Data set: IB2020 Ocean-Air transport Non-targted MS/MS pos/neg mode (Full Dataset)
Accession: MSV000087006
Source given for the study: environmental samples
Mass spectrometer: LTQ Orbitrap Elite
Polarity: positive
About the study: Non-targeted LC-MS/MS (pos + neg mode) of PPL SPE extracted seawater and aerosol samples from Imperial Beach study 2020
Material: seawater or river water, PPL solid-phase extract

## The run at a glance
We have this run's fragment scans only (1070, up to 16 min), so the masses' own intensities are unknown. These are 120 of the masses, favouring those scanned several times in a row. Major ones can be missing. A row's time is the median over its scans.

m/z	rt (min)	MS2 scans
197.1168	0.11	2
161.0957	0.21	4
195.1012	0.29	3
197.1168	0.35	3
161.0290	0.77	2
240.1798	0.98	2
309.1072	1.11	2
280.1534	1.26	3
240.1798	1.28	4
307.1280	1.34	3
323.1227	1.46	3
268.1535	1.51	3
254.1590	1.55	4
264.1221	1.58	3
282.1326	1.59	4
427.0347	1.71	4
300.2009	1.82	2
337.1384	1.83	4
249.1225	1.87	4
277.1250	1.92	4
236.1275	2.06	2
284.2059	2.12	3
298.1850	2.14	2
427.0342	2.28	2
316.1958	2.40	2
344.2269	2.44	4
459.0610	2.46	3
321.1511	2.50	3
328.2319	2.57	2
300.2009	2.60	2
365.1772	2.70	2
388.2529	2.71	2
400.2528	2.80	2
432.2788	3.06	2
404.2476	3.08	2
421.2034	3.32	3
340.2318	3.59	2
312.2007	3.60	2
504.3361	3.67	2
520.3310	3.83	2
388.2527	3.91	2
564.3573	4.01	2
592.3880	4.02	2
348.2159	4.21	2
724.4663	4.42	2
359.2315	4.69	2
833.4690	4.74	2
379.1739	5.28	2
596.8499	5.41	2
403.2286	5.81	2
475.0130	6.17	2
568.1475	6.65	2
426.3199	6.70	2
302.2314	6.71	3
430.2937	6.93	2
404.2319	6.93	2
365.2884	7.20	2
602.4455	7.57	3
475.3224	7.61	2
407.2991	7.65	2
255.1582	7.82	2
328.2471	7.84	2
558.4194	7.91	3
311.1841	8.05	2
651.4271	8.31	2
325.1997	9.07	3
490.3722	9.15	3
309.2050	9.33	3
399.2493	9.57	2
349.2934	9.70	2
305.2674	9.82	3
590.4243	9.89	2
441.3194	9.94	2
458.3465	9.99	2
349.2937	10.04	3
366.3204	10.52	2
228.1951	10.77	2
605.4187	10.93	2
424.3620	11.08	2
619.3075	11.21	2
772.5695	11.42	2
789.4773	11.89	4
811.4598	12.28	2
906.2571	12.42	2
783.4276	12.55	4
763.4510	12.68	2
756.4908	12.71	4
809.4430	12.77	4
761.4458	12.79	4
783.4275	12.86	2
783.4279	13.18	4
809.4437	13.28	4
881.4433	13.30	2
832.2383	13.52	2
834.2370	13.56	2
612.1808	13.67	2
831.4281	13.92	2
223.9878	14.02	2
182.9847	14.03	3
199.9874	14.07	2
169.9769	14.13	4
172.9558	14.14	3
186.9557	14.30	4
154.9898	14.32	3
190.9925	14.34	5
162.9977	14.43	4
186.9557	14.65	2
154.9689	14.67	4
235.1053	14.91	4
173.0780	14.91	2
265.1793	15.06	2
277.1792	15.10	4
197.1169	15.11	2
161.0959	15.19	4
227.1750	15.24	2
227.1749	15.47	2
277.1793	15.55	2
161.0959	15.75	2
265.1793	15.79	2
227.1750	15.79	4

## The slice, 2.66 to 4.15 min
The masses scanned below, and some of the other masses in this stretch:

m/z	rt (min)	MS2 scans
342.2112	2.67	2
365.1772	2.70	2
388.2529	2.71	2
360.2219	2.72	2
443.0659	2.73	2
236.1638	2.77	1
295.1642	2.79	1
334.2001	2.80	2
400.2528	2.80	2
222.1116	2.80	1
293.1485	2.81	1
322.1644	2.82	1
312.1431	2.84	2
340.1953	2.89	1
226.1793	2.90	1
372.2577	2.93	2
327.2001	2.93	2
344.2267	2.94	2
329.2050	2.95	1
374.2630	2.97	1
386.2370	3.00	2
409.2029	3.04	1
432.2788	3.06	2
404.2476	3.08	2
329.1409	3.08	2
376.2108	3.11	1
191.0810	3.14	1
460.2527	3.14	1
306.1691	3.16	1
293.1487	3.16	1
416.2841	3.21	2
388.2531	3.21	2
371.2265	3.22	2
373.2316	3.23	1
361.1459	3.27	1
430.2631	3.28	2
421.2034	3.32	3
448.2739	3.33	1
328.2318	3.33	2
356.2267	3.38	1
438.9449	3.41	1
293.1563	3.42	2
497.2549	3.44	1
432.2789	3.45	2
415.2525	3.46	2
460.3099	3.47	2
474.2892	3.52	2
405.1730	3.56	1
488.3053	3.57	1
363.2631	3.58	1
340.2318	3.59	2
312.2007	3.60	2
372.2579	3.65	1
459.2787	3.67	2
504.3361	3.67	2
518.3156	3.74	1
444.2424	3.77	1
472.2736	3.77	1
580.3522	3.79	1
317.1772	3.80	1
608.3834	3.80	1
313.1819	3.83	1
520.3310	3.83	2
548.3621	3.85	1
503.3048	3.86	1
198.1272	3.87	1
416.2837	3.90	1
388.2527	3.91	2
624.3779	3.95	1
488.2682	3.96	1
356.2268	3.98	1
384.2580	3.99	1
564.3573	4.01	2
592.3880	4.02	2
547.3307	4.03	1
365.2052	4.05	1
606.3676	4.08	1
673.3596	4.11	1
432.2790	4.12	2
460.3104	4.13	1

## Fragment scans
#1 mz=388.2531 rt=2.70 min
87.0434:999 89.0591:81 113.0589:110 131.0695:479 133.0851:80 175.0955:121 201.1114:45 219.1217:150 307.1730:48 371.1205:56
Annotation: Tentatively Octaethylene glycol, OCCOCCOCCOCCOCCOCCOCCOCCO or a related isomer (C16H34O9, [M+NH4]+). (p = 0.65).
Peaks:
  307.1730 C14H27O7+
  201.1114 C10H17O4+
  175.0955 C8H15O4+
  133.0851 C6H13O3+
  131.0695 C6H11O3+
  113.0589 C6H9O2+
  89.0591 C4H9O2+
  87.0434 C4H7O2+
Candidates for C16H34O9 [M+NH4]+, with the chance of each:
  Octaethylene glycol, OCCOCCOCCOCCOCCOCCOCCOCCO (0.45)
  something else (0.55)

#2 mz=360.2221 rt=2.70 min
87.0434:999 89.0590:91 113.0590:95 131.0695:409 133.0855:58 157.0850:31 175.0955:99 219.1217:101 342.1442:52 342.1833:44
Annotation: Best ion formula, uncertain: C14H34NO9+. Another ion of the same compound would help confirm this. (p = 0.76).
Peaks:
  175.0955 C8H15O4+
  133.0855 C6H13O3+
  131.0695 C6H11O3+
  113.0590 C6H9O2+
  89.0590 C4H9O2+
  87.0434 C4H7O2+

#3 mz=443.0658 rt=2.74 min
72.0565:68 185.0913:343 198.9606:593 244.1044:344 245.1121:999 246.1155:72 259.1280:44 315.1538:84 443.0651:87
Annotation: Formula candidates: C18H20ClN2O7S+ 0.47.

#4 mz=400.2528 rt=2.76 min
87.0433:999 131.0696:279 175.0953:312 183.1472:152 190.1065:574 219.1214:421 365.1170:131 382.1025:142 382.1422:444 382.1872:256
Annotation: Best ion formula, uncertain: C17H38NO9+. A better scan would help confirm this. (p = 0.80).
Peaks:
  219.1214 C10H19O5+
  190.1065 C8H16NO4+
  175.0953 C8H15O4+
  131.0696 C6H11O3+
  87.0433 C4H7O2+

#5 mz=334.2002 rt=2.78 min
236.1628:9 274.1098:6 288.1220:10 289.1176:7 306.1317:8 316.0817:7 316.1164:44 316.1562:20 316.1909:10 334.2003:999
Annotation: Best ion formula, uncertain: C19H28NO4+. The call may need more than this one scan.

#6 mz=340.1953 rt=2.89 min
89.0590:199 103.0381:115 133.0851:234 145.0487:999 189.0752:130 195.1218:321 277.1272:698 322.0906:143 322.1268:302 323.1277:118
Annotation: Ion formula C14H30NO8+; adduct and structure open. A better scan would help confirm this. (p = 0.98).
Peaks:
  277.1272 C12H21O7+
  195.1218 C8H19O5+
  145.0487 C6H9O4+
  133.0851 C6H13O3+
  103.0381 C4H7O3+
  89.0590 C4H9O2+

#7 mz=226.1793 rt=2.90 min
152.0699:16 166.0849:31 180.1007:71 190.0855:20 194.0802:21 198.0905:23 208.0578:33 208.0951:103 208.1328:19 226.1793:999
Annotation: Not annotated.

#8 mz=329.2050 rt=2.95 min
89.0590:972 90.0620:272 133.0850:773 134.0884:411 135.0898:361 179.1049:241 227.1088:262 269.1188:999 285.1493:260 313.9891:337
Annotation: Low-mass fragments fit 133.0850 C6H13O3+, 89.0590 C4H9O2+.

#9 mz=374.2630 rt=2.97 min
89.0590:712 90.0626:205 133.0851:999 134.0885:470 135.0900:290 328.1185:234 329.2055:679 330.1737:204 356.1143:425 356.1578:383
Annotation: Neutral losses: C2H7N to 329.2055. Low-mass fragments fit 133.0851 C6H13O3+, 89.0590 C4H9O2+.

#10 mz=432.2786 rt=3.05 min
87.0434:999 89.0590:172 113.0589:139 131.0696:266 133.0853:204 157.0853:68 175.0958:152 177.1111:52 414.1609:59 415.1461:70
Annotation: [M+NH4]+ of C18H38O10; probably Nonaethylene glycol, OCCOCCOCCOCCOCCOCCOCCOCCOCCO or a near isomer. (p = 0.80).
Peaks:
  177.1111 C8H17O4+
  175.0958 C8H15O4+
  157.0853 C8H13O3+
  133.0853 C6H13O3+
  131.0696 C6H11O3+
  113.0589 C6H9O2+
  89.0590 C4H9O2+
  87.0434 C4H7O2+
Candidates for C18H38O10 [M+NH4]+, with the chance of each:
  Nonaethylene glycol, OCCOCCOCCOCCOCCOCCOCCOCCOCCO (0.39)
  something else (0.61)

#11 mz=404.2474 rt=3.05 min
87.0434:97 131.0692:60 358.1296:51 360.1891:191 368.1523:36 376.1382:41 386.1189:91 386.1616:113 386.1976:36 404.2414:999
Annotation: Best ion formula, uncertain: C16H38NO10+. Another ion of the same compound would help confirm this.

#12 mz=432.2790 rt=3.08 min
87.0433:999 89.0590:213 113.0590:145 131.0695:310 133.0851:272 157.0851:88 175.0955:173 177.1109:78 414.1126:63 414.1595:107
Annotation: [M+NH4]+ of C18H38O10; probably Nonaethylene glycol, OCCOCCOCCOCCOCCOCCOCCOCCOCCO or a near isomer. (p = 0.79).
Peaks:
  177.1109 C8H17O4+
  175.0955 C8H15O4+
  157.0851 C8H13O3+
  133.0851 C6H13O3+
  131.0695 C6H11O3+
  113.0590 C6H9O2+
  89.0590 C4H9O2+
  87.0433 C4H7O2+
Candidates for C18H38O10 [M+NH4]+, with the chance of each:
  Nonaethylene glycol, OCCOCCOCCOCCOCCOCCOCCOCCOCCO (0.38)
  something else (0.62)

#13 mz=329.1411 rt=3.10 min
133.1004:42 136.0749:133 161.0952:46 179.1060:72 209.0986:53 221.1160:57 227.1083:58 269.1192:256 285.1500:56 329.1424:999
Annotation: Neutral losses: CO2 to 285.1500, C2H4O2 to 269.1192. Low-mass fragments fit 136.0749 C8H10NO+, 133.1004 C10H13+.

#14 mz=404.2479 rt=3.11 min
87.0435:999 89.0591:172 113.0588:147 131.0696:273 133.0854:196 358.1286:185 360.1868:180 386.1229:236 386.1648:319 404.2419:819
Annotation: Best ion formula, uncertain: C16H38NO10+. Another ion of the same compound would help confirm this. (p = 0.70).
Peaks:
  404.2419 C16H38NO10+ (precursor)
  133.0854 C6H13O3+
  131.0696 C6H11O3+
  113.0588 C6H9O2+
  89.0591 C4H9O2+
  87.0435 C4H7O2+

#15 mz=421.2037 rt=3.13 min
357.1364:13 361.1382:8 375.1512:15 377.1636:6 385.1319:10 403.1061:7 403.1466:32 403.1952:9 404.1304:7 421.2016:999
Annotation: Best ion formula, uncertain: C17H34NaO10+. Another ion of the same compound would help confirm this.

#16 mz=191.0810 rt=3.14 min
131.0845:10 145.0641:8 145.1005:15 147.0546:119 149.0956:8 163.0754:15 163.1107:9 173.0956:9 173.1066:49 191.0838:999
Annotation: No confident match or formula.

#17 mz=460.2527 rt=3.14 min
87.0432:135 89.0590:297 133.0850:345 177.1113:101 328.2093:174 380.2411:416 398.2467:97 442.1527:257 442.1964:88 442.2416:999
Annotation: Neutral losses: H2O to 442.2416, C5H8O4 to 328.2093. Formula candidates: C22H38NO9+ 0.92. The first would be C22H37NO9 as [M+H]+. If C22H38NO9+: assigned ions: 442.2416 C22H36NO8+, 380.2411 C21H34NO5+, 328.2093 C17H30NO5+, 177.1113 C8H17O4+, 133.0850 C6H13O3+, 89.0590 C4H9O2+, 87.0432 C4H7O2+.

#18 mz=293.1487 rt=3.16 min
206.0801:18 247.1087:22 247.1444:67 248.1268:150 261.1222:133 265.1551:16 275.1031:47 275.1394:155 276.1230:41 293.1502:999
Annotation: Neutral losses: CH4O to 261.1222, CH3NO to 248.1268.

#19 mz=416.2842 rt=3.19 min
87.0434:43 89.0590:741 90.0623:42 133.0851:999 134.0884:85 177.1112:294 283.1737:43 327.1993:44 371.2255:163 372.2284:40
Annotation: Likely formula C18H38O9 ([M+NH4]+, ion C18H42NO9+). (p = 0.84). Class: Organooxygen compounds.
Peaks:
  371.2255 C16H35O9+ loss of C2H7N
  327.1993 C14H31O8+ loss of C4H11NO
  283.1737 C12H27O7+
  177.1112 C8H17O4+
  133.0851 C6H13O3+
  89.0590 C4H9O2+
  87.0434 C4H7O2+
Candidates for C18H38O9 [M+NH4]+, with the chance of each:
  3,6,9,12,15,18,21,24-octaoxahexacosan-1-ol, CCOCCOCCOCCOCCOCCOCCOCCOCCO (0.41)
  something else (0.59)

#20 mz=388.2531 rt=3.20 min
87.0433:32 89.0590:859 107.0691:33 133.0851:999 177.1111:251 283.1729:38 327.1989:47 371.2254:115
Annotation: Likely Octaethylene glycol, OCCOCCOCCOCCOCCOCCOCCOCCO (C16H34O9, [M+NH4]+). (p = 0.90).
Peaks:
  371.2254 C16H35O9+ loss of NH3
  327.1989 C14H31O8+ (piece *OCCOCCOCCOCCOCCOCCOCCO)
  177.1111 C8H17O4+ (piece *CCOCCOCCOCCO)
  133.0851 C6H13O3+ (piece *CCOCCOCCO)
  89.0590 C4H9O2+ (piece *CCOCCO)
Candidates for C16H34O9 [M+NH4]+, with the chance of each:
  Octaethylene glycol, OCCOCCOCCOCCOCCOCCOCCOCCO (0.90)
  something else (0.10)

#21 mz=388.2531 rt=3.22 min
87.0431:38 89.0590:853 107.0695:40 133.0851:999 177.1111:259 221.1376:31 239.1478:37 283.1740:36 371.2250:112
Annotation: Likely Octaethylene glycol, OCCOCCOCCOCCOCCOCCOCCOCCO (C16H34O9, [M+NH4]+). (p = 0.90).
Peaks:
  371.2250 C16H35O9+ loss of NH3
  177.1111 C8H17O4+ (piece *CCOCCOCCOCCO)
  133.0851 C6H13O3+ (piece *CCOCCOCCO)
  107.0695 C4H11O3+ (piece *OCCOCCO)
  89.0590 C4H9O2+ (piece *CCOCCO)
Candidates for C16H34O9 [M+NH4]+, with the chance of each:
  Octaethylene glycol, OCCOCCOCCOCCOCCOCCOCCOCCO (0.90)
  something else (0.10)

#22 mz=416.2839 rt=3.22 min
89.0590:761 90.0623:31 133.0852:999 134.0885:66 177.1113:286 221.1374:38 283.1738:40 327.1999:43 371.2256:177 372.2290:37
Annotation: Likely formula C18H38O9 ([M+NH4]+, ion C18H42NO9+). (p = 0.84). Class: Organooxygen compounds.
Peaks:
  371.2256 C16H35O9+ loss of C2H7N
  327.1999 C14H31O8+ loss of C4H11NO
  283.1738 C12H27O7+
  177.1113 C8H17O4+
  133.0852 C6H13O3+
  89.0590 C4H9O2+
Candidates for C18H38O9 [M+NH4]+, with the chance of each:
  3,6,9,12,15,18,21,24-octaoxahexacosan-1-ol, CCOCCOCCOCCOCCOCCOCCOCCOCCO (0.41)
  something else (0.59)

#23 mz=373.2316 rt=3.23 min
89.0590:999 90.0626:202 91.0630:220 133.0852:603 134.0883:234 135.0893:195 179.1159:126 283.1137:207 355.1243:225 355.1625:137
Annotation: Low-mass fragments fit 133.0852 C6H13O3+, 89.0590 C4H9O2+.

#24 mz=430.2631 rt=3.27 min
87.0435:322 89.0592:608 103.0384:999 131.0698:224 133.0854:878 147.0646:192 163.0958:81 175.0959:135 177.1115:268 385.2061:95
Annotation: [M+NH4]+ of C18H36O10; best candidate, uncertain: CCOC(=O)COCCOCCOCCOCCOCCOCCOCCO. (p = 0.68). Class: Carboxylic acids and derivatives.
Peaks:
  177.1115 C8H17O4+
  175.0959 C8H15O4+
  163.0958 C7H15O4+
  147.0646 C6H11O4+
  133.0854 C6H13O3+
  131.0698 C6H11O3+
  103.0384 C4H7O3+
  89.0592 C4H9O2+
  87.0435 C4H7O2+
Candidates for C18H36O10 [M+NH4]+, with the chance of each:
  CCOC(=O)COCCOCCOCCOCCOCCOCCOCCO (0.68)
  COC(=O)CCOCCOCCOCCOCCOCCOCCOCCO (0.05)
  something else (0.27)

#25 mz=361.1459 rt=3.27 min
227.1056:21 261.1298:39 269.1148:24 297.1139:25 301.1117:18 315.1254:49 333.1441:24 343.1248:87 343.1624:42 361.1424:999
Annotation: No annotation.

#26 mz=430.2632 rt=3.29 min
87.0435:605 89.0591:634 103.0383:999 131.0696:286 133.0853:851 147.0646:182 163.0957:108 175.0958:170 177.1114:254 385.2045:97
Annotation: [M+NH4]+ of C18H36O10; best candidate, uncertain: CCOC(=O)COCCOCCOCCOCCOCCOCCOCCO. (p = 0.69).
Peaks:
  385.2045 C16H33O10+ loss of C2H7N
  177.1114 C8H17O4+
  175.0958 C8H15O4+
  163.0957 C7H15O4+
  147.0646 C6H11O4+
  133.0853 C6H13O3+
  131.0696 C6H11O3+
  103.0383 C4H7O3+
  89.0591 C4H9O2+
  87.0435 C4H7O2+
Candidates for C18H36O10 [M+NH4]+, with the chance of each:
  CCOC(=O)COCCOCCOCCOCCOCCOCCOCCO (0.69)
  COC(=O)CCOCCOCCOCCOCCOCCOCCOCCO (0.05)
  something else (0.26)

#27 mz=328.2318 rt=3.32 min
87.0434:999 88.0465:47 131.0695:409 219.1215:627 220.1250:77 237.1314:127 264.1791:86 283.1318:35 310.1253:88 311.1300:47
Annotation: Likely formula C14H30O7 ([M+NH4]+, ion C14H34NO7+). A better scan would help confirm this. (p = 0.74).
Peaks:
  264.1791 C12H26NO5+
  131.0695 C6H11O3+
  87.0434 C4H7O2+

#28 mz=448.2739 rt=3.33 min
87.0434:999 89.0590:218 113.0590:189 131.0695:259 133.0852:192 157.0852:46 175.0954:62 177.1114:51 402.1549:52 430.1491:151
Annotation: Best ion formula, uncertain: C18H42NO11+. (p = 0.66).
Peaks:
  177.1114 C8H17O4+
  175.0954 C8H15O4+
  157.0852 C8H13O3+
  133.0852 C6H13O3+
  131.0695 C6H11O3+
  113.0590 C6H9O2+
  89.0590 C4H9O2+
  87.0434 C4H7O2+

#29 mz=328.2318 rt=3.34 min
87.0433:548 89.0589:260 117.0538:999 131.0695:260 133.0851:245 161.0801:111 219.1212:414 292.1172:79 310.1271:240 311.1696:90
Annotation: Likely formula C14H30O7 ([M+NH4]+, ion C14H34NO7+). (p = 0.78).
Peaks:
  161.0801 C7H13O4+
  133.0851 C6H13O3+
  131.0695 C6H11O3+
  117.0538 C5H9O3+
  89.0589 C4H9O2+
  87.0433 C4H7O2+
Candidates for C14H30O7 [M+NH4]+, with the chance of each:
  2-[2-[2-[2-(2,2-diethoxyethoxy)ethoxy]ethoxy]ethoxy]ethanol, CCOC(COCCOCCOCCOCCO)OCC (0.12)
  something else (0.88)

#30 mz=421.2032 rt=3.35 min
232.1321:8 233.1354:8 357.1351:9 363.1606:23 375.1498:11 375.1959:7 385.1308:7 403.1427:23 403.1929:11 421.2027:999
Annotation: Best ion formula, uncertain: C17H34NaO10+. Another ion of the same compound would help confirm this.

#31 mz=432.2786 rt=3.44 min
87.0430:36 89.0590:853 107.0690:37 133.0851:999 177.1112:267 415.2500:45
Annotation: Likely Nonaethylene glycol, OCCOCCOCCOCCOCCOCCOCCOCCOCCO (C18H38O10, [M+NH4]+). (p = 0.88). Class: Organooxygen compounds.
Peaks:
  177.1112 C8H17O4+ (piece *CCOCCOCCOCCO)
  133.0851 C6H13O3+ (piece *CCOCCOCCO)
  89.0590 C4H9O2+ (piece *CCOCCO)
Candidates for C18H38O10 [M+NH4]+, with the chance of each:
  Nonaethylene glycol, OCCOCCOCCOCCOCCOCCOCCOCCOCCO (0.88)
  something else (0.12)

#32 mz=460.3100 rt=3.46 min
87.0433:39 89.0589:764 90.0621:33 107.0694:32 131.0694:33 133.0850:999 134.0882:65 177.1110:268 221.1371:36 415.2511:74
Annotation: [M+NH4]+ of C20H42O10; best candidate, uncertain: PEG-10EO, CCOCCOCCOCCOCCOCCOCCOCCOCCOCCO. (p = 0.55).
Peaks:
  415.2511 C18H39O10+ loss of C2H7N
  177.1110 C8H17O4+
  133.0850 C6H13O3+
  89.0589 C4H9O2+
Candidates for C20H42O10 [M+NH4]+, with the chance of each:
  PEG-10EO, CCOCCOCCOCCOCCOCCOCCOCCOCCOCCO (0.55)
  something else (0.45)

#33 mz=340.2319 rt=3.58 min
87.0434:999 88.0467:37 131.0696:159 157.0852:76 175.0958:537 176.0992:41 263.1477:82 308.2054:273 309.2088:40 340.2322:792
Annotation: Best ion formula, uncertain: C15H34NO7+. A better scan would help confirm this. (p = 0.75).
Peaks:
  340.2322 C15H34NO7+ (precursor)
  308.2054 C14H30NO6+ loss of CH4O
  263.1477 C12H23O6+
  175.0958 C8H15O4+
  157.0852 C8H13O3+
  131.0696 C6H11O3+
  87.0434 C4H7O2+

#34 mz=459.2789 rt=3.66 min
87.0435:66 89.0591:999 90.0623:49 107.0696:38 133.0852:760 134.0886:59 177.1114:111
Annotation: Likely decaethylene glycol, OCCOCCOCCOCCOCCOCCOCCOCCOCCOCCO (C20H42O11, [M+H]+). (p = 0.72).
Peaks:
  177.1114 C8H17O4+ (piece *CCOCCOCCOCCO)
  133.0852 C6H13O3+ (piece *CCOCCOCCO)
  89.0591 C4H9O2+ (piece *CCOCCO)
  87.0435 C4H7O2+
Candidates for C20H42O11 [M+H]+, with the chance of each:
  decaethylene glycol, OCCOCCOCCOCCOCCOCCOCCOCCOCCOCCO (0.72)
  something else (0.28)

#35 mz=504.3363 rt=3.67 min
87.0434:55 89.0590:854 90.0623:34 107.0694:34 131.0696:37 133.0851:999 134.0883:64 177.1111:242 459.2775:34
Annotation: [M+NH4]+ of C22H46O11; best candidate, uncertain: CCOCCOCCOCCOCCOCCOCCOCCOCCOCCOCCO. (p = 0.64). Class: Organooxygen compounds.
Peaks:
  177.1111 C8H17O4+
  133.0851 C6H13O3+
  89.0590 C4H9O2+
  87.0434 C4H7O2+
Candidates for C22H46O11 [M+NH4]+, with the chance of each:
  CCOCCOCCOCCOCCOCCOCCOCCOCCOCCOCCO (0.64)
  OCCOCCOCCOCCOCCCCOCCOCCOCCOCCOCCO (0.03)
  something else (0.33)

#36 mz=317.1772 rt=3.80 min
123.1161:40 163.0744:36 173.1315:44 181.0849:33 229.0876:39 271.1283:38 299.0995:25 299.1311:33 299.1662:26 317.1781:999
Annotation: Best ion formula, uncertain: C16H29O4S+. Another ion of the same compound would help confirm this. (p = 0.66).
Peaks:
  317.1781 C16H29O4S+ (precursor)
  299.1662 C16H27O3S+ loss of H2O
  229.0876 C11H17O3S+ loss of C5H12O
  181.0849 C10H13O3+
  173.1315 C13H17+
  163.0744 C10H11O2+
  123.1161 C9H15+

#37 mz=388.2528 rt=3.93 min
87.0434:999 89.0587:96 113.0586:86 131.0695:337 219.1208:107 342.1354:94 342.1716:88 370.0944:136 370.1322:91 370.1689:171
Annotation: Low-mass fragments fit 131.0695 C6H11O3+, 89.0587 C4H9O2+, 87.0434 C4H7O2+.

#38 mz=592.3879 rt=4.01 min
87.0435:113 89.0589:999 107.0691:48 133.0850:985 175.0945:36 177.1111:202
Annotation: Likely formula C26H54O13 ([M+NH4]+, ion C26H58NO13+). (p = 0.75). Class: Organooxygen compounds.
Peaks:
  177.1111 C8H17O4+
  133.0850 C6H13O3+
  107.0691 C4H11O3+
  89.0589 C4H9O2+
  87.0435 C4H7O2+
Candidates for C26H54O13 [M+NH4]+, with the chance of each:
  CCOCCOCCOCCOCCOCCOCCOCCOCCOCCOCCOCCOCCO (0.43)
  OCCOCCOCCOCCOCCOCCCCOCCOCCOCCOCCOCCOCCO (0.05)
  something else (0.52)

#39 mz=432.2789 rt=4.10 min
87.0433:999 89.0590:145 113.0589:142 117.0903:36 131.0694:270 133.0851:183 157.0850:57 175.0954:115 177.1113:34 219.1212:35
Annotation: [M+NH4]+ of C18H38O10; best candidate, uncertain: Nonaethylene glycol, OCCOCCOCCOCCOCCOCCOCCOCCOCCO. (p = 0.64).
Peaks:
  175.0954 C8H15O4+
  157.0850 C8H13O3+
  133.0851 C6H13O3+
  131.0694 C6H11O3+
  113.0589 C6H9O2+
  89.0590 C4H9O2+
  87.0433 C4H7O2+
Candidates for C18H38O10 [M+NH4]+, with the chance of each:
  Nonaethylene glycol, OCCOCCOCCOCCOCCOCCOCCOCCOCCO (0.64)
  something else (0.36)

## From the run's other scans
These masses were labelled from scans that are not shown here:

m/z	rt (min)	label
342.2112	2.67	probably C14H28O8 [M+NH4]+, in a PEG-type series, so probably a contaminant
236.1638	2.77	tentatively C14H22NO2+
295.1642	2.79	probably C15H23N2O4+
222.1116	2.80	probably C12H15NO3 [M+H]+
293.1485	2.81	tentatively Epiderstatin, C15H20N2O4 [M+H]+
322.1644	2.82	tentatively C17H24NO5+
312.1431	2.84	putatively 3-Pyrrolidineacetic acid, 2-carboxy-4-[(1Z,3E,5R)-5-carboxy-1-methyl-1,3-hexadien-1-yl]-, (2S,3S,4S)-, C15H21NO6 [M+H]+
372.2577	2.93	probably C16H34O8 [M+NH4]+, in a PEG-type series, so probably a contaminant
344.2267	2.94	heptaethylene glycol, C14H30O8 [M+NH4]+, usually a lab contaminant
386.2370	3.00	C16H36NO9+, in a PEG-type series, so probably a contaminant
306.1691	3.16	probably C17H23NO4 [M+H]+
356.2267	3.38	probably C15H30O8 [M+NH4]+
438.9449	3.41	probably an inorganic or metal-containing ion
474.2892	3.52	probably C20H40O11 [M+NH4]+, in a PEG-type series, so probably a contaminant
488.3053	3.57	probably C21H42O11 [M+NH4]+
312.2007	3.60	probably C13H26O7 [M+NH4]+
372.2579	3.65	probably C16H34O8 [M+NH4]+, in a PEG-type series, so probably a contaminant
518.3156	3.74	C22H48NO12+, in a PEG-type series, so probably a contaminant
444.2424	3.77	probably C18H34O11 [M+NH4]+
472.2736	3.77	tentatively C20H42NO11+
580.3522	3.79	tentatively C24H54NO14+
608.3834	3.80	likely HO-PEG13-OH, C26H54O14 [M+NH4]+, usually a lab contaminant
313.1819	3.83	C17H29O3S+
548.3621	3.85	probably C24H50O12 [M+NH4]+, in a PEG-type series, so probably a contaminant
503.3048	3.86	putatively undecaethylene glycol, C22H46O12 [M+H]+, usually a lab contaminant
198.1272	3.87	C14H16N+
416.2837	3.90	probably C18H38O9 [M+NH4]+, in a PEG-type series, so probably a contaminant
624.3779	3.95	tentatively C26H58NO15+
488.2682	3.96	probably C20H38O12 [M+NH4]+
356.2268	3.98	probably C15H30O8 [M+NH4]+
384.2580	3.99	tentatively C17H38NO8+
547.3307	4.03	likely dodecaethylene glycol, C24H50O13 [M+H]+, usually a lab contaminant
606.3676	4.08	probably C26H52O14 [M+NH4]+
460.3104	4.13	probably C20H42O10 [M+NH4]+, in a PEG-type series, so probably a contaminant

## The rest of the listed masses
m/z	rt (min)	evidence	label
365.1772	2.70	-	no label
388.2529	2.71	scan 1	tentatively Octaethylene glycol or an isomer, C16H34O9 [M+NH4]+, usually a lab contaminant
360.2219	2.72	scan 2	tentatively C14H34NO9+
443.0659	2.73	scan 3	no label
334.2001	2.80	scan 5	tentatively C19H28NO4+
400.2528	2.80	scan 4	tentatively C17H38NO9+
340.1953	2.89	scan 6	probably C14H30NO8+
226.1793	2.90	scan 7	no label
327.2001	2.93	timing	probably [M+H]+ of the molecule that gives 344.2267 (heptaethylene glycol), usually a lab contaminant
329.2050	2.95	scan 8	no label
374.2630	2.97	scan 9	no label
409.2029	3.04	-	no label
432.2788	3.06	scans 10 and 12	likely Nonaethylene glycol or an isomer, C18H38O10 [M+NH4]+, usually a lab contaminant
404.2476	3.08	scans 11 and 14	tentatively C16H38NO10+
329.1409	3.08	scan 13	no label
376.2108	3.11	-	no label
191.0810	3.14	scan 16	no label
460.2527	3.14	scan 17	no label
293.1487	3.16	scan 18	no label
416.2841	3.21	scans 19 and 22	probably C18H38O9 [M+NH4]+, in a PEG-type series, so probably a contaminant
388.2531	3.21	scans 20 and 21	likely Octaethylene glycol, C16H34O9 [M+NH4]+, usually a lab contaminant
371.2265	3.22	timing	probably [M+H]+ of the molecule that gives 388.2531 (likely Octaethylene glycol), usually a lab contaminant
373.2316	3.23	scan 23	no label
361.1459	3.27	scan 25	no label
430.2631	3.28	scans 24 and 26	tentatively CCOC(=O)COCCOCCOCCOCCOCCOCCOCCO, C18H36O10 [M+NH4]+, usually a lab contaminant
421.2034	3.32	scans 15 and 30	tentatively C17H34NaO10+
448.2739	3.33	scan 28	tentatively C18H42NO11+
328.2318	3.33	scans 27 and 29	probably C14H30O7 [M+NH4]+, in a PEG-type series, so probably a contaminant
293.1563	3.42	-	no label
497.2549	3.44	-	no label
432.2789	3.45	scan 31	likely Nonaethylene glycol, C18H38O10 [M+NH4]+, usually a lab contaminant
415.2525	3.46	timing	probably [M+H]+ of the molecule that gives 432.2789 (likely Nonaethylene glycol), usually a lab contaminant
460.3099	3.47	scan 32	tentatively PEG-10EO, C20H42O10 [M+NH4]+, usually a lab contaminant
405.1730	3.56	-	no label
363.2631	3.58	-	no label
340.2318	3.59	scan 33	tentatively C15H34NO7+
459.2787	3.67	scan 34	likely decaethylene glycol, C20H42O11 [M+H]+, usually a lab contaminant
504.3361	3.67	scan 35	tentatively CCOCCOCCOCCOCCOCCOCCOCCOCCOCCOCCO, C22H46O11 [M+NH4]+, usually a lab contaminant
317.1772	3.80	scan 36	tentatively C16H29O4S+
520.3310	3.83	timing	probably [M+NH4]+ of the molecule that gives 503.3048 (putatively undecaethylene glycol), usually a lab contaminant
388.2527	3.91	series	probably an ethoxylated polymer, one of a series 44.026 Da apart in neutral mass
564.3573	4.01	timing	probably [M+NH4]+ of the molecule that gives 547.3307 (likely dodecaethylene glycol), usually a lab contaminant
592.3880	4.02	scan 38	probably C26H54O13 [M+NH4]+, in a PEG-type series, so probably a contaminant
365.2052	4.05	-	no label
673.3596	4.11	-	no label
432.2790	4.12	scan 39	tentatively Nonaethylene glycol, C18H38O10 [M+NH4]+, usually a lab contaminant

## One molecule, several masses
- At 2.94 min, 2 masses probably come from one molecule, heptaethylene glycol (C14H30O8), usually a lab contaminant: 344.2267 [M+NH4]+ and 327.2001 [M+H]+.
- At 3.21 min, 2 masses probably come from one molecule, likely Octaethylene glycol (C16H34O9), usually a lab contaminant: 388.2531 [M+NH4]+ and 371.2265 [M+H]+.
- At 3.45 min, 2 masses probably come from one molecule, likely Nonaethylene glycol (C18H38O10), usually a lab contaminant: 432.2789 [M+NH4]+ and 415.2525 [M+H]+.
- At 3.86 min, 2 masses probably come from one molecule, putatively undecaethylene glycol (C22H46O12), usually a lab contaminant: 503.3048 [M+H]+ and 520.3310 [M+NH4]+.
- At 4.03 min, 2 masses probably come from one molecule, likely dodecaethylene glycol (C24H50O13), usually a lab contaminant: 547.3307 [M+H]+ and 564.3573 [M+NH4]+.